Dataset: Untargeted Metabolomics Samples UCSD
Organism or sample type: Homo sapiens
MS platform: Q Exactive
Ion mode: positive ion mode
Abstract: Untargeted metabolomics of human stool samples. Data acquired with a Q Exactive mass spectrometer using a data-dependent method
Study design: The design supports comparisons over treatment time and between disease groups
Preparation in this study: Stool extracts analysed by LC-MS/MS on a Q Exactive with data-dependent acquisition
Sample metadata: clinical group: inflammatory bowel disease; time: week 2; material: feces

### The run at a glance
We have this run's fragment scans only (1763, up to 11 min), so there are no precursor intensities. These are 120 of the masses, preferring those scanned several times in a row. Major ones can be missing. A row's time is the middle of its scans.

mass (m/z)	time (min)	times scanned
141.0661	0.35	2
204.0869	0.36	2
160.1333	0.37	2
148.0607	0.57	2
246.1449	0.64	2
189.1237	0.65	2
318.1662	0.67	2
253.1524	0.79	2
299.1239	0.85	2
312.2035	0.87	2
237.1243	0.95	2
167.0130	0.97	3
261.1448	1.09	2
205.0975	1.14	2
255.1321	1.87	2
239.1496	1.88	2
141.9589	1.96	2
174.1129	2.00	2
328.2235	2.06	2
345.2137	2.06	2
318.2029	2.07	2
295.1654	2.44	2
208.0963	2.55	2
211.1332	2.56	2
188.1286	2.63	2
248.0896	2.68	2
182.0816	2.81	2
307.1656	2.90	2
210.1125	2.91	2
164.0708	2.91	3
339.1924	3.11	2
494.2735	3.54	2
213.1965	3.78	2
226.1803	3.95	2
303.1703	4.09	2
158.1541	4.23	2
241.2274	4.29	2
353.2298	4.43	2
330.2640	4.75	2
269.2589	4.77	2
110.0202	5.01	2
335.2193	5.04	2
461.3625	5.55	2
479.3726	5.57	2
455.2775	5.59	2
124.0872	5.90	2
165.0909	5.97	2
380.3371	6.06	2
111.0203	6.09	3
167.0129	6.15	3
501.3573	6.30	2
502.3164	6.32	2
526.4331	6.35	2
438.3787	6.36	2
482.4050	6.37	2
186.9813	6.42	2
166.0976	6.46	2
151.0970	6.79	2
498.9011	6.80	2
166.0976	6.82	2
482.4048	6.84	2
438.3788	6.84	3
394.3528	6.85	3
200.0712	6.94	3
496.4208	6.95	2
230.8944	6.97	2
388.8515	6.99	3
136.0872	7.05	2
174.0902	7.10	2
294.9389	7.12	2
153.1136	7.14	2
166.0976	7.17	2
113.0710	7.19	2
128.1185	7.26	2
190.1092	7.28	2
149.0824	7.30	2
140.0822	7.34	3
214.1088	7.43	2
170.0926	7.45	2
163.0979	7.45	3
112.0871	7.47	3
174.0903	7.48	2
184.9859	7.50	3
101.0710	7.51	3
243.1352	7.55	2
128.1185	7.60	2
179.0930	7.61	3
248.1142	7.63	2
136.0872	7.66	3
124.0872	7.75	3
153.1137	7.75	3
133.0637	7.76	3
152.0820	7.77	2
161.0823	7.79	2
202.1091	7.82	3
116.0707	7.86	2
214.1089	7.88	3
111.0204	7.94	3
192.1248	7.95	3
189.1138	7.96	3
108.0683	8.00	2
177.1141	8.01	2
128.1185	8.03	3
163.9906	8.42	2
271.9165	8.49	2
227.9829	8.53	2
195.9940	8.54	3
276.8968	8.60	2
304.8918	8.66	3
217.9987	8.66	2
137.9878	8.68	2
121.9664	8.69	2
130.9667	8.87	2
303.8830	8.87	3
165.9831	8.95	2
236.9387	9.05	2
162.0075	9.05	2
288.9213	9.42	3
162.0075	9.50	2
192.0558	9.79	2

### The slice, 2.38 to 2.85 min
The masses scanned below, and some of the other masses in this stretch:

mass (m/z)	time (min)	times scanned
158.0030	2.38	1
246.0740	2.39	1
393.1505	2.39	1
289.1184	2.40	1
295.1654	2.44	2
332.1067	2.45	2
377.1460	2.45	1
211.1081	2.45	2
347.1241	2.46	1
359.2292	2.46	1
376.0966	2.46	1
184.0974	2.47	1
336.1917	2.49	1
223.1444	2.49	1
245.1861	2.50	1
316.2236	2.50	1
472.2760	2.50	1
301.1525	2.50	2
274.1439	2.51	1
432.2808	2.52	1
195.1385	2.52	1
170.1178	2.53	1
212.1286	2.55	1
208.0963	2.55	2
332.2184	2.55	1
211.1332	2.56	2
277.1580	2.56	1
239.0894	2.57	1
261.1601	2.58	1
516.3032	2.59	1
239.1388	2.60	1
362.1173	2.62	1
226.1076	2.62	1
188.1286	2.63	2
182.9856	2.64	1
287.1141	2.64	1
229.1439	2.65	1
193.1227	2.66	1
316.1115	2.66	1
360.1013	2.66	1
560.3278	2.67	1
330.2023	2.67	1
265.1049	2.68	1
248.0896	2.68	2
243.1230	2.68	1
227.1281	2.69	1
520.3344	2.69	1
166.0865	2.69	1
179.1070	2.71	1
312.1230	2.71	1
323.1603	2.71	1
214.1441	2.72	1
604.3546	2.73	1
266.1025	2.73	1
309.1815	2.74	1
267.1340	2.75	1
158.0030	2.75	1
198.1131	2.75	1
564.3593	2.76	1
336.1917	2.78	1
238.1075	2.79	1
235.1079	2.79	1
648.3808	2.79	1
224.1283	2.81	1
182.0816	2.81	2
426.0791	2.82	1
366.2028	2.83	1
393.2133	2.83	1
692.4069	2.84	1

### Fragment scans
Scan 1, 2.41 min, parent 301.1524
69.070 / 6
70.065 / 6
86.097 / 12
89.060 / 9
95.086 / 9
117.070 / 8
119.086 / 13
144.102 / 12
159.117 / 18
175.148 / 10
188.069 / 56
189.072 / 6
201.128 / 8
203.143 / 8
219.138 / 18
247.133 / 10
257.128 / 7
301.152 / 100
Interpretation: C15H22N2NaO3+; most likely C15H22N2O3 as [M+Na]+. No structure assigned.
Annotated peaks:
301.152: precursor
247.133: C15H19O3+ loss of H3N2Na
219.138: C14H19O2+ loss of CH3N2NaO
203.143: C14H19O+ loss of CH3N2NaO2
201.128: C14H17O+
188.069: C9H11NNaO2+
175.148: C13H19+
159.117: C12H15+
144.102: C7H14NO2+
119.086: C9H11+
117.070: C9H9+
95.086: C7H11+
86.097: C5H12N+
70.065: C4H8N+
69.070: C5H9+

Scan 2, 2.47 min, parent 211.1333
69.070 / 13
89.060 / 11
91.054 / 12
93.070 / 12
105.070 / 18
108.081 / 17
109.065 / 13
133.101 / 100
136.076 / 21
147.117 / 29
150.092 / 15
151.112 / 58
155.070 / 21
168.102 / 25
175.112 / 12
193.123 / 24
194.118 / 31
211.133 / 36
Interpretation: C12H19O3+; most likely C12H18O3 as [M+H]+. No structure assigned.
Structure candidates for C12H18O3 [M+H]+, most likely first:
0.50 Jasmonic acid, CCC=CCC1C(=O)CCC1CC(=O)O
0.03 Botryosphaerinone, CCC=CCC1CC(=O)CC1CC(=O)O
0.47 something else
Annotated peaks:
211.133: precursor
193.123: C12H17O2+ loss of H2O
175.112: C12H15O+ loss of 2 H2O
155.070: C8H11O3+ loss of C4H8
151.112: C10H15O+ loss of C2H4O2
147.117: C11H15+ loss of CH2O2 + H2O
133.101: C10H13+ loss of C2H6O3
109.065: C7H9O+
105.070: C8H9+
93.070: C7H9+
91.054: C7H7+
69.070: C5H9+

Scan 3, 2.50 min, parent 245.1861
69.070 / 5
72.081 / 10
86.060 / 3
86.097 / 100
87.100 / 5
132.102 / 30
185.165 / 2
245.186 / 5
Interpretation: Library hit: H-Leu-Ile-OH; C12H24N2O3; [M+H]+; CCC(C)C(NC(=O)C(N)CC(C)C)C(=O)O. A positional isomer or stereoisomer could give the same spectrum.
Annotated peaks:
245.186: precursor
185.165: C10H21N2O+ loss of C2H4O2
132.102: C6H14NO2+
86.097: C5H12N+
72.081: C4H10N+
69.070: C5H9+

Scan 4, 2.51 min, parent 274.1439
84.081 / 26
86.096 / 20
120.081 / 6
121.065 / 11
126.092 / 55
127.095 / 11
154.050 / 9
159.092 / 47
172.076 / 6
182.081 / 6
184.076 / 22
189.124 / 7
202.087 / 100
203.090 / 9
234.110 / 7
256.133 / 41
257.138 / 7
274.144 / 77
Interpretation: Composition C16H20NO3+; not identified further.
Annotated peaks:
274.144: precursor
256.133: C16H18NO2+ loss of H2O
202.087: C12H12NO2+ loss of C4H8O
184.076: C12H10NO+ loss of C4H10O2
182.081: C9H12NO3+ loss of C7H8
172.076: C11H10NO+
154.050: C7H8NO3+
126.092: C7H12NO+
121.065: C8H9O+
120.081: C8H10N+
86.096: C5H12N+
84.081: C5H10N+

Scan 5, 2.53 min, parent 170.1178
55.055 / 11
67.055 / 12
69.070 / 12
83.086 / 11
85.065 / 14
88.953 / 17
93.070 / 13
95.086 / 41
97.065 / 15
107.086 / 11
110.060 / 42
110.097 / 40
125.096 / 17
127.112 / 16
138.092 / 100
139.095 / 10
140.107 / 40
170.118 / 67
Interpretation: Composition C9H16NO2+; not identified further.
Annotated peaks:
170.118: precursor
140.107: C8H14NO+ loss of CH2O
138.092: C8H12NO+ loss of CH4O
127.112: C8H15O+ loss of HNCO
125.096: C8H13O+ loss of CH3NO
110.097: C7H12N+ loss of C2H4O2
110.060: C6H8NO+ loss of C3H8O
107.086: C8H11+ loss of CH5NO2
97.065: C6H9O+ loss of C3H7NO
95.086: C7H11+ loss of C2H5NO2
93.070: C7H9+ loss of C2H7NO2
85.065: C5H9O+ loss of C4H7NO
83.086: C6H11+ loss of C3H5NO2
69.070: C5H9+
67.055: C5H7+
55.055: C4H7+

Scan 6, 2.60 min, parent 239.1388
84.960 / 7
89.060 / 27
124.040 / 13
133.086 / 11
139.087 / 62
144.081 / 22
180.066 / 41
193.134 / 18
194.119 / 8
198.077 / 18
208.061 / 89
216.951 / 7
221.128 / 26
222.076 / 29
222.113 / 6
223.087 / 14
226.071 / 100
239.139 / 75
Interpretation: Ion formula probably C12H19N2O3+.

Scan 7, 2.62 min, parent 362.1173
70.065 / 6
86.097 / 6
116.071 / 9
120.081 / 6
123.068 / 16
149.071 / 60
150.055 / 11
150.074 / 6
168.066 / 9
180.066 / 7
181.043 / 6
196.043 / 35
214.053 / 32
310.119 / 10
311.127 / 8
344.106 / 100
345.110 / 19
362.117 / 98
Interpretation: C17H20N3O4S+; most likely C17H19N3O4S as [M+H]+. No structure assigned.
Annotated peaks:
362.117: precursor
344.106: C17H18N3O3S+ loss of H2O
310.119: C17H16N3O3+
214.053: C9H12NO3S+
196.043: C9H10NO2S+
181.043: C8H9N2OS+
180.066: C9H10NO3+
168.066: C8H10NO3+
150.055: C8H8NO2+
149.071: C8H9N2O+
123.068: C7H9NO+•
120.081: C8H10N+
116.071: C5H10NO2+
86.097: C5H12N+
70.065: C4H8N+

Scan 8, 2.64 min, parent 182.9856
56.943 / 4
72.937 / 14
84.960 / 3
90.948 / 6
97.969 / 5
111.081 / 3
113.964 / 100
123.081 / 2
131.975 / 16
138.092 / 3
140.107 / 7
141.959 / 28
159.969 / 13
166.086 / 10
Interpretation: Likely inorganic or metal-containing ion.

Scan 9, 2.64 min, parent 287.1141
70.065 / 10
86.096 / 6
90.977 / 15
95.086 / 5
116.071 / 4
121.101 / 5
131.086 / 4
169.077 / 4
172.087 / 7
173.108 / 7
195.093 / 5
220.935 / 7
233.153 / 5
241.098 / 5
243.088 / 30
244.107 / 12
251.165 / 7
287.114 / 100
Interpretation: Likely 10-(2-hydroxyethyl)-7,8-dimethylbenzo[g]pteridine-2,4-dione, Cc1cc2nc3c(=O)[nH]c(=O)nc-3n(CCO)c2cc1C (C14H14N4O3, [M+H]+).
Structure candidates for C14H14N4O3 [M+H]+, most likely first:
0.70 10-(2-hydroxyethyl)-7,8-dimethylbenzo[g]pteridine-2,4-dione, Cc1cc2nc3c(=O)[nH]c(=O)nc-3n(CCO)c2cc1C
0.30 something else
Annotated peaks:
287.114: precursor
243.088: C12H11N4O2+ loss of C2H4O
195.093: C13H11N2+ loss of CH4N2O3
173.108: C11H13N2+
172.087: C10H10N3+
169.077: C11H9N2+
131.086: C10H11+
116.071: C5H10NO2+
95.086: C7H11+
70.065: C4H8N+

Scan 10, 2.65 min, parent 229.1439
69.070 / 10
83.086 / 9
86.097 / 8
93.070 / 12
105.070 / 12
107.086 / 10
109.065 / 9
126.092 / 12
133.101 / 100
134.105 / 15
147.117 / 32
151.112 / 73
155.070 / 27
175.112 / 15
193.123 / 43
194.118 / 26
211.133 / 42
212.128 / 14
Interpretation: C12H21O4+; most likely C12H20O4 as [M+H]+. No structure assigned.
Structure candidates for C12H20O4 [M+H]+, most likely first:
0.09 11-hydroxy-9,10-dihydrojasmonic acid, CC(O)CCCC1C(=O)CCC1CC(=O)O
0.06 12-hydroxy-9,10-dihydrojasmonic acid, O=C(O)CC1CCC(=O)C1CCCCCO
0.03 CCC(O)CCC1C(=O)CCC1CC(=O)O (in silico)
0.82 something else
Annotated peaks:
211.133: C12H19O3+ loss of H2O
193.123: C12H17O2+ loss of 2 H2O
175.112: C12H15O+ loss of 3 H2O
155.070: C8H11O3+ loss of C4H10O
151.112: C10H15O+ loss of C2H6O3
147.117: C11H15+
133.101: C10H13+
109.065: C7H9O+
107.086: C8H11+
105.070: C8H9+
93.070: C7H9+
83.086: C6H11+
69.070: C5H9+

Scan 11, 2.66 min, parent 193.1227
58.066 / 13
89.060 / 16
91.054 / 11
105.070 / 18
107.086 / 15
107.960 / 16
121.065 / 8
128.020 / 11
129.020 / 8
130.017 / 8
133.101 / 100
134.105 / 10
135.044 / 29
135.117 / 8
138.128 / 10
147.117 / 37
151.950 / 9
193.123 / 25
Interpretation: Comes out with scan 10, and the two masses fit one molecule, C12H20O4, as [M+H]+ there and [M+H-2H2O]+ here. So this ion is probably C12H17O2+.
Annotated peaks:
193.123: precursor
147.117: C11H15+ loss of CH2O2
135.117: C10H15+ loss of C2H2O2
135.044: C8H7O2+ loss of C4H10
133.101: C10H13+ loss of C2H4O2
121.065: C8H9O+ loss of C4H8O
107.086: C8H11+ loss of C4H6O2
105.070: C8H9+ loss of C4H8O2
91.054: C7H7+

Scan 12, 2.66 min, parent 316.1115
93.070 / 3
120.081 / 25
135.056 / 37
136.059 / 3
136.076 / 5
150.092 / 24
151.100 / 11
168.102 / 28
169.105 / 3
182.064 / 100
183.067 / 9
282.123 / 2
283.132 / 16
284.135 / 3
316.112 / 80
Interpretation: Likely 5-O-Desmethyl Omeprazole Sulfide, COc1c(C)cnc(CSc2nc3ccc(O)cc3[nH]2)c1C (C16H17N3O2S, [M+H]+). Class: Benzimidazoles.
Structure candidates for C16H17N3O2S [M+H]+, most likely first:
0.77 5-O-Desmethyl Omeprazole Sulfide, COc1c(C)cnc(CSc2nc3ccc(O)cc3[nH]2)c1C
0.23 something else
Annotated peaks:
316.112: precursor
283.132: C16H17N3O2+•
182.064: C9H12NOS+
168.102: C9H14NO2+
151.100: C9H13NO+•
150.092: C9H12NO+
136.076: C8H10NO+
135.056: C7H7N2O+
120.081: C8H10N+

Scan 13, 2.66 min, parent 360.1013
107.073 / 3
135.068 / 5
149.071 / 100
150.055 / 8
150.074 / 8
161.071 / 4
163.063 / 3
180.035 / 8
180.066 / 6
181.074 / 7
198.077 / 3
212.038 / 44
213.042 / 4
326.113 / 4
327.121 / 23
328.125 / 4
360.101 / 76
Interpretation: Level 2: Omeprazole sulfide 5-carboxylic acid | C17H17N3O4S | [M+H]+ | COc1ccc2[nH]c(SCc3ncc(C(=O)O)c(OC)c3C)nc2c1.
Annotated peaks:
360.101: precursor
327.121: C17H17N3O4+•
326.113: C17H16N3O4+ loss of H2S
212.038: C9H10NO3S+
180.066: C9H10NO3+
161.071: C9H9N2O+
150.055: C8H8NO2+
149.071: C8H9N2O+

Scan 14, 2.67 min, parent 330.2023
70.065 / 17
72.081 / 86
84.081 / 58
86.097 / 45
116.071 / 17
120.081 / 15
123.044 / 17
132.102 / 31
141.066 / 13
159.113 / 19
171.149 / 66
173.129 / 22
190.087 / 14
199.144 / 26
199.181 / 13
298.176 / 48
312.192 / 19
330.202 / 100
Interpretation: Ion formula probably C15H28N3O5+.
Annotated peaks:
330.202: precursor
312.192: C15H26N3O4+ loss of H2O
298.176: C14H24N3O4+ loss of CH4O
199.181: C11H23N2O+
199.144: C10H19N2O2+
173.129: C8H17N2O2+
171.149: C9H19N2O+
159.113: C7H15N2O2+
141.066: C6H9N2O2+
132.102: C6H14NO2+
123.044: C7H7O2+
120.081: C8H10N+
116.071: C5H10NO2+
86.097: C5H12N+
84.081: C5H10N+
72.081: C4H10N+
70.065: C4H8N+

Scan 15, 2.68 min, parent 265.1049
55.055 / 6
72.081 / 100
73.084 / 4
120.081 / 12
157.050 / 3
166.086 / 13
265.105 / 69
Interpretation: Small ions: 120.081 C8H10N+, 72.081 C4H10N+, 55.055 C4H7+. No formula scored well. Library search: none.

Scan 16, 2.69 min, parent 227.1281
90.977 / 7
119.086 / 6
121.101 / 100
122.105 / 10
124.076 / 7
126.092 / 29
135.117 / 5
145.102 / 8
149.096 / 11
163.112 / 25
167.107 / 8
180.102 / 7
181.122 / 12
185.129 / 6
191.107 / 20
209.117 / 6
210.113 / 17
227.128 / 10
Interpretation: C12H19O4+; most likely C12H18O4 as [M+H]+. No structure assigned.
Annotated peaks:
227.128: precursor
209.117: C12H17O3+ loss of H2O
191.107: C12H15O2+ loss of 2 H2O
181.122: C11H17O2+ loss of CH2O2
167.107: C10H15O2+ loss of C2H4O2
163.112: C11H15O+ loss of CH2O2 + H2O
149.096: C10H13O+ loss of C2H6O3
145.102: C11H13+
135.117: C10H15+ loss of C2H4O4
121.101: C9H13+
119.086: C9H11+

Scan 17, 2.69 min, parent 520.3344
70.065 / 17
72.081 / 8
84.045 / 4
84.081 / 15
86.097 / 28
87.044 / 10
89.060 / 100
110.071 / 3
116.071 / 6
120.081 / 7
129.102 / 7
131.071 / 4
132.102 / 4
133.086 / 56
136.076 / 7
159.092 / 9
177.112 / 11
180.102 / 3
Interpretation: Ion formula probably C22H50NO12+.
Annotated peaks:
177.112: C8H17O4+
133.086: C6H13O3+
131.071: C6H11O3+
89.060: C4H9O2+
87.044: C4H7O2+

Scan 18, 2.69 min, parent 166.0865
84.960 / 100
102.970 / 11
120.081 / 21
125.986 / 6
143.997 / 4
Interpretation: Composition C9H12NO2+; not identified further. May be an in-source fragment. Some main peaks are unassigned, so the spectrum may be mixed.

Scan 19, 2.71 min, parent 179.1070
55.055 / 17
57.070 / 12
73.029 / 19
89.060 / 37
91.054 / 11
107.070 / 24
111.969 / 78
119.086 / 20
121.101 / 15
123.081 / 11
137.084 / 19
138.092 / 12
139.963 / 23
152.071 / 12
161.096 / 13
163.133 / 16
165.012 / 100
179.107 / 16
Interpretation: C11H15O2+; most likely C11H14O2 as [M+H]+. No structure assigned.

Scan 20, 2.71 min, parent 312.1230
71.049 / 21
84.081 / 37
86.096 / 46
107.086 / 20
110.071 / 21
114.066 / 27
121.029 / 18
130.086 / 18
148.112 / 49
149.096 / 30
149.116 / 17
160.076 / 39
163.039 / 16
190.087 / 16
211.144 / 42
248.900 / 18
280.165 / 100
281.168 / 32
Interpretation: Small ions: 149.096 C10H13O+, 148.112 C10H14N+, 130.086 C6H12NO2+, 114.066 C4H8N3O+, 110.071 C5H8N3+, 107.086 C8H11+, 86.096 C5H12N+, 84.081 C5H10N+, 71.049 C4H7O+. Possible markers: 110.071 (histidine immonium), 86.096 (leucine or isoleucine immonium), 84.081 (lysine or pipecolate immonium). No formula scored well. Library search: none.

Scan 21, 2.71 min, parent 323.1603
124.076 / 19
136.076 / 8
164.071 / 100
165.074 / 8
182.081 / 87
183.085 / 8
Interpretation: Ion formula probably C16H23N2O5+.
Annotated peaks:
182.081: C9H12NO3+
164.071: C9H10NO2+
136.076: C8H10NO+
124.076: C7H10NO+

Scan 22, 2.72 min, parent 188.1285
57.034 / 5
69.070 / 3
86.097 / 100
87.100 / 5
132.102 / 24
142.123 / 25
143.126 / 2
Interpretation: C9H18NO3+; most likely C9H17NO3 as [M+H]+. No structure assigned.
Structure candidates for C9H17NO3 [M+H]+, most likely first:
0.22 4-methyl-2-(propanoylamino)pentanoic acid, CCC(=O)NC(CC(C)C)C(=O)O
0.78 something else
Annotated peaks:
142.123: C8H16NO+ loss of CH2O2
132.102: C6H14NO2+ loss of C3H4O
86.097: C5H12N+
57.034: C3H5O+

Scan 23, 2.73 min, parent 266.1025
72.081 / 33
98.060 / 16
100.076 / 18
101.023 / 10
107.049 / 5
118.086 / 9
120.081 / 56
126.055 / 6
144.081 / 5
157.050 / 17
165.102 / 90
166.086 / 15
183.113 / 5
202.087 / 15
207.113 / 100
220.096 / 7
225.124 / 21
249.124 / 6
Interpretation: Composition C13H16NO5+; not identified further. Some main peaks are unassigned, so the spectrum may be mixed.

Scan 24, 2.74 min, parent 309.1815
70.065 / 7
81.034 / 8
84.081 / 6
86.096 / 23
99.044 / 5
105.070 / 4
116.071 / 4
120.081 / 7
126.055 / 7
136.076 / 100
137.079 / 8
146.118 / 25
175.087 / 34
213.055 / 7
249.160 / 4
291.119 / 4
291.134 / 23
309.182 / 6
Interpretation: C16H25N2O4+; most likely C16H24N2O4 as [M+H]+. No structure assigned. This scan alone may not settle the call.
Structure candidates for C16H24N2O4 [M+H]+, most likely first:
0.08 COC(=O)C(CC(C)C)NC(=O)C(N)Cc1ccc(O)cc1 (in silico)
0.06 CCC(C)C(NC(=O)C(N)Cc1ccc(O)cc1)C(=O)OC (in silico)
0.86 something else
Annotated peaks:
309.182: precursor
249.160: C14H21N2O2+ loss of C2H4O2
175.087: C10H11N2O+
146.118: C7H16NO2+
136.076: C8H10NO+
126.055: C6H8NO2+
120.081: C8H10N+
105.070: C8H9+
99.044: C5H7O2+
86.096: C5H12N+
84.081: C5H10N+
81.034: C5H5O+
70.065: C4H8N+

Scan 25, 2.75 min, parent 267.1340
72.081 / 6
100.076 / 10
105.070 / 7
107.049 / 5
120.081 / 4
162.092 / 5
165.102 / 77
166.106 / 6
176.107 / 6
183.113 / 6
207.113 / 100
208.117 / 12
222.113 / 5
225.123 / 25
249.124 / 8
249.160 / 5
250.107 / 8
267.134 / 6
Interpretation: C13H19N2O4+; most likely C13H18N2O4 as [M+H]+. No structure assigned.
Annotated peaks:
267.134: precursor
250.107: C13H16NO4+ loss of NH3
249.124: C13H17N2O3+ loss of H2O
225.123: C11H17N2O3+ loss of C2H2O
222.113: C12H16NO3+ loss of CH3NO
207.113: C11H15N2O2+ loss of C2H4O2
183.113: C9H15N2O2+ loss of C4H4O2
176.107: C11H14NO+ loss of C2H5NO3
165.102: C9H13N2O+
162.092: C10H12NO+
120.081: C8H10N+
107.049: C7H7O+
105.070: C8H9+
100.076: C5H10NO+
72.081: C4H10N+

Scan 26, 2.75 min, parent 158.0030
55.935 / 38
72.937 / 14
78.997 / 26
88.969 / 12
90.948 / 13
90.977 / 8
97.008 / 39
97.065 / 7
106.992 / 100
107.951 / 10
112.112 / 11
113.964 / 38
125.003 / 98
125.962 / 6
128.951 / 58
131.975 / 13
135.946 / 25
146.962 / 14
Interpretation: No formula scored well. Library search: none.

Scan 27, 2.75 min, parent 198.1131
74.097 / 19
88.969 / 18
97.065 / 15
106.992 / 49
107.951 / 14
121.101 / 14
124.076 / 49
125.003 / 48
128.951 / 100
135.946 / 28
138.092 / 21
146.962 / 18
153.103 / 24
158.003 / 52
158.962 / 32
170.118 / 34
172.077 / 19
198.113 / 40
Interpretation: Ion formula probably C10H16NO3+. This scan alone may not settle the call. Some main peaks are unassigned, so the spectrum may be mixed.

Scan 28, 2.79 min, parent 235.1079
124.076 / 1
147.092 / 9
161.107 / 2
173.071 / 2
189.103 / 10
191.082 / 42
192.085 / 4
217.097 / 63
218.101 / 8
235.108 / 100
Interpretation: Composition C12H15N2O3+; not identified further.
Annotated peaks:
235.108: precursor
217.097: C12H13N2O2+ loss of H2O
191.082: C10H11N2O2+ loss of C2H4O
189.103: C11H13N2O+ loss of CH2O2
147.092: C9H11N2+ loss of C3H4O3

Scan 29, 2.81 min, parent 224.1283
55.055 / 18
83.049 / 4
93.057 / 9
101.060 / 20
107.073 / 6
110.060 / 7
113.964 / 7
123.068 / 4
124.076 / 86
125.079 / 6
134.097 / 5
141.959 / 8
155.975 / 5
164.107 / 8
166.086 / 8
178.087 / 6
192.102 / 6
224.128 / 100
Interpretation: Composition C12H18NO3+; not identified further.
Annotated peaks:
224.128: precursor
192.102: C11H14NO2+ loss of CH4O
178.087: C10H12NO2+ loss of C2H6O
166.086: C9H12NO2+ loss of C3H6O
164.107: C10H14NO+ loss of C2H4O2
134.097: C9H12N+ loss of C3H6O3
124.076: C7H10NO+
110.060: C6H8NO+
101.060: C5H9O2+
93.057: C6H7N+•
83.049: C5H7O+
55.055: C4H7+

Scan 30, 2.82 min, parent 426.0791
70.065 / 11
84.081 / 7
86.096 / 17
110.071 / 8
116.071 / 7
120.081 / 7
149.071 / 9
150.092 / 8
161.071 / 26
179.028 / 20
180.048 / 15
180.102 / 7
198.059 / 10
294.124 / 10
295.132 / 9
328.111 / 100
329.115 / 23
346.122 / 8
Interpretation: C17H20N3O6S2+; most likely C17H19N3O6S2 as [M+H]+. No structure assigned.
Annotated peaks:
346.122: C17H20N3O3S+ loss of SO3
328.111: C17H18N3O2S+ loss of H2O4S
198.059: C9H12NO2S+
180.102: C10H14NO2+
180.048: C9H10NOS+
179.028: C8H7N2OS+
161.071: C9H9N2O+
150.092: C9H12NO+
149.071: C8H9N2O+
120.081: C8H10N+
116.071: C5H10NO2+
110.071: C5H8N3+
86.096: C5H12N+
84.081: C5H10N+
70.065: C4H8N+

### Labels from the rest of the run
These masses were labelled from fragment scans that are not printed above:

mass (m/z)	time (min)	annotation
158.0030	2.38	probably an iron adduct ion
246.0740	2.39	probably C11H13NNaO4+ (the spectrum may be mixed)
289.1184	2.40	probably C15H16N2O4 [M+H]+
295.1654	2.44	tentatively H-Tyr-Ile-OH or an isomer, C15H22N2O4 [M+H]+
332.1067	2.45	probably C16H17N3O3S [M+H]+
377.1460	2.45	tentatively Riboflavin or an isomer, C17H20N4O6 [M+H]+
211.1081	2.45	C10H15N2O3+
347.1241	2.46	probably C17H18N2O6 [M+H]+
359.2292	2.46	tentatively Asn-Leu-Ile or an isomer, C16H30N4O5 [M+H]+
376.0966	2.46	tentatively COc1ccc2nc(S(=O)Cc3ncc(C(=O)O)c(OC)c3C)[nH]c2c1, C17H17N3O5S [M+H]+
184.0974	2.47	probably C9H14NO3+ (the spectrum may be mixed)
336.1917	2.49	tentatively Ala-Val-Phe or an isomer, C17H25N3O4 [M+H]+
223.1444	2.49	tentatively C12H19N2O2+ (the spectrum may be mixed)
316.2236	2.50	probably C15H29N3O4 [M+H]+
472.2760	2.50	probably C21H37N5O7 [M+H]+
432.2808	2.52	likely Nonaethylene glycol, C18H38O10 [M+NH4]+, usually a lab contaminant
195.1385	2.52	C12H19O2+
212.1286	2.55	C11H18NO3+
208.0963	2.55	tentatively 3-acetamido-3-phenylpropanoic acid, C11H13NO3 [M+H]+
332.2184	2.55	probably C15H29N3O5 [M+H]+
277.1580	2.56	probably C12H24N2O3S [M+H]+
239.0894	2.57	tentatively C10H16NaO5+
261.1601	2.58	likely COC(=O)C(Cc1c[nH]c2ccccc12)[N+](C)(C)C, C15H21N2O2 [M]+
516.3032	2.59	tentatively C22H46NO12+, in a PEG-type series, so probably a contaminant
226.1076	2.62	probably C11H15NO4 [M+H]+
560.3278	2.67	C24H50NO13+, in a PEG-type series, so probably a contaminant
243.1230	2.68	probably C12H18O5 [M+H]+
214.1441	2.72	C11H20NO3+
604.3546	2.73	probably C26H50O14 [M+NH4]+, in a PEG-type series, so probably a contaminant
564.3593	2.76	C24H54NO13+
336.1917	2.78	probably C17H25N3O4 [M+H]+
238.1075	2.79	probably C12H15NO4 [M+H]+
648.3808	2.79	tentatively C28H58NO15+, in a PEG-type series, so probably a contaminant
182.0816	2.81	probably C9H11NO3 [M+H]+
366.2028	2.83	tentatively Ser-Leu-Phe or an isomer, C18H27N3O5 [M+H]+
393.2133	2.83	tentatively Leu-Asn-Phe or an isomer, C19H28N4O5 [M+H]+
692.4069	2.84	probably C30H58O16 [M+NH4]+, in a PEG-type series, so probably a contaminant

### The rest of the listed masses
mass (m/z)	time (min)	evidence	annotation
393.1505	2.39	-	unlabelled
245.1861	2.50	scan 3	putatively H-Leu-Ile-OH or an isomer, C12H24N2O3 [M+H]+
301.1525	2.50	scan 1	probably C15H22N2O3 [M+Na]+
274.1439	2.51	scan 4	C16H20NO3+
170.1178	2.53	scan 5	C9H16NO2+
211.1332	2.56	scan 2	probably C12H18O3 [M+H]+
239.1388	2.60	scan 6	tentatively C12H19N2O3+
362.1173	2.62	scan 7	probably C17H19N3O4S [M+H]+
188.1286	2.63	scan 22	probably C9H17NO3 [M+H]+
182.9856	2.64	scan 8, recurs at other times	probably an inorganic or metal-containing ion (perhaps background, or a peak's tail)
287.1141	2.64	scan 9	likely 10-(2-hydroxyethyl)-7,8-dimethylbenzo[g]pteridine-2,4-dione, C14H14N4O3 [M+H]+
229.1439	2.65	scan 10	probably C12H20O4 [M+H]+
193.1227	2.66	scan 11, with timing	probably [M+H-2H2O]+ of the molecule that gives 229.1439 (C12H20O4)
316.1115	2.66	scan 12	likely 5-O-Desmethyl Omeprazole Sulfide, C16H17N3O2S [M+H]+
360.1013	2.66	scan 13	putatively Omeprazole sulfide 5-carboxylic acid, C17H17N3O4S [M+H]+
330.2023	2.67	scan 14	tentatively C15H28N3O5+
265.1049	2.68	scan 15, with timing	probably [M+Na]+ of the molecule that gives 243.1230 (C12H18O5)
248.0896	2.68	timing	probably [M+Na]+ of the molecule that gives 226.1076 (C11H15NO4)
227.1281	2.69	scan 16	probably C12H18O4 [M+H]+
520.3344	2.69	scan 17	tentatively C22H50NO12+
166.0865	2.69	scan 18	probably C9H12NO2+ (the spectrum may be mixed)
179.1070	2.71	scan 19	probably C11H14O2 [M+H]+
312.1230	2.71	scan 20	unlabelled
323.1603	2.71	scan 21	tentatively C16H23N2O5+
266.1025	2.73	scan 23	probably C13H16NO5+ (the spectrum may be mixed)
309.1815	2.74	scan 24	probably C16H24N2O4 [M+H]+
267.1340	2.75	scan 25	probably C13H18N2O4 [M+H]+
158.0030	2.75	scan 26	unlabelled
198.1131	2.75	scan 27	tentatively C10H16NO3+ (the spectrum may be mixed)
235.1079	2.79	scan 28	C12H15N2O3+
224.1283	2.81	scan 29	C12H18NO3+
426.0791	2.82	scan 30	probably C17H19N3O6S2 [M+H]+

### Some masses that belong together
- At 2.62 min, 2 masses probably come from one molecule, C11H15NO4: 226.1076 [M+H]+ and 248.0896 [M+Na]+.
- At 2.65 min, 2 masses probably come from one molecule, C12H20O4: 229.1439 [M+H]+ and 193.1227 [M+H-2H2O]+.
- At 2.68 min, 2 masses probably come from one molecule, C12H18O5: 243.1230 [M+H]+ and 265.1049 [M+Na]+.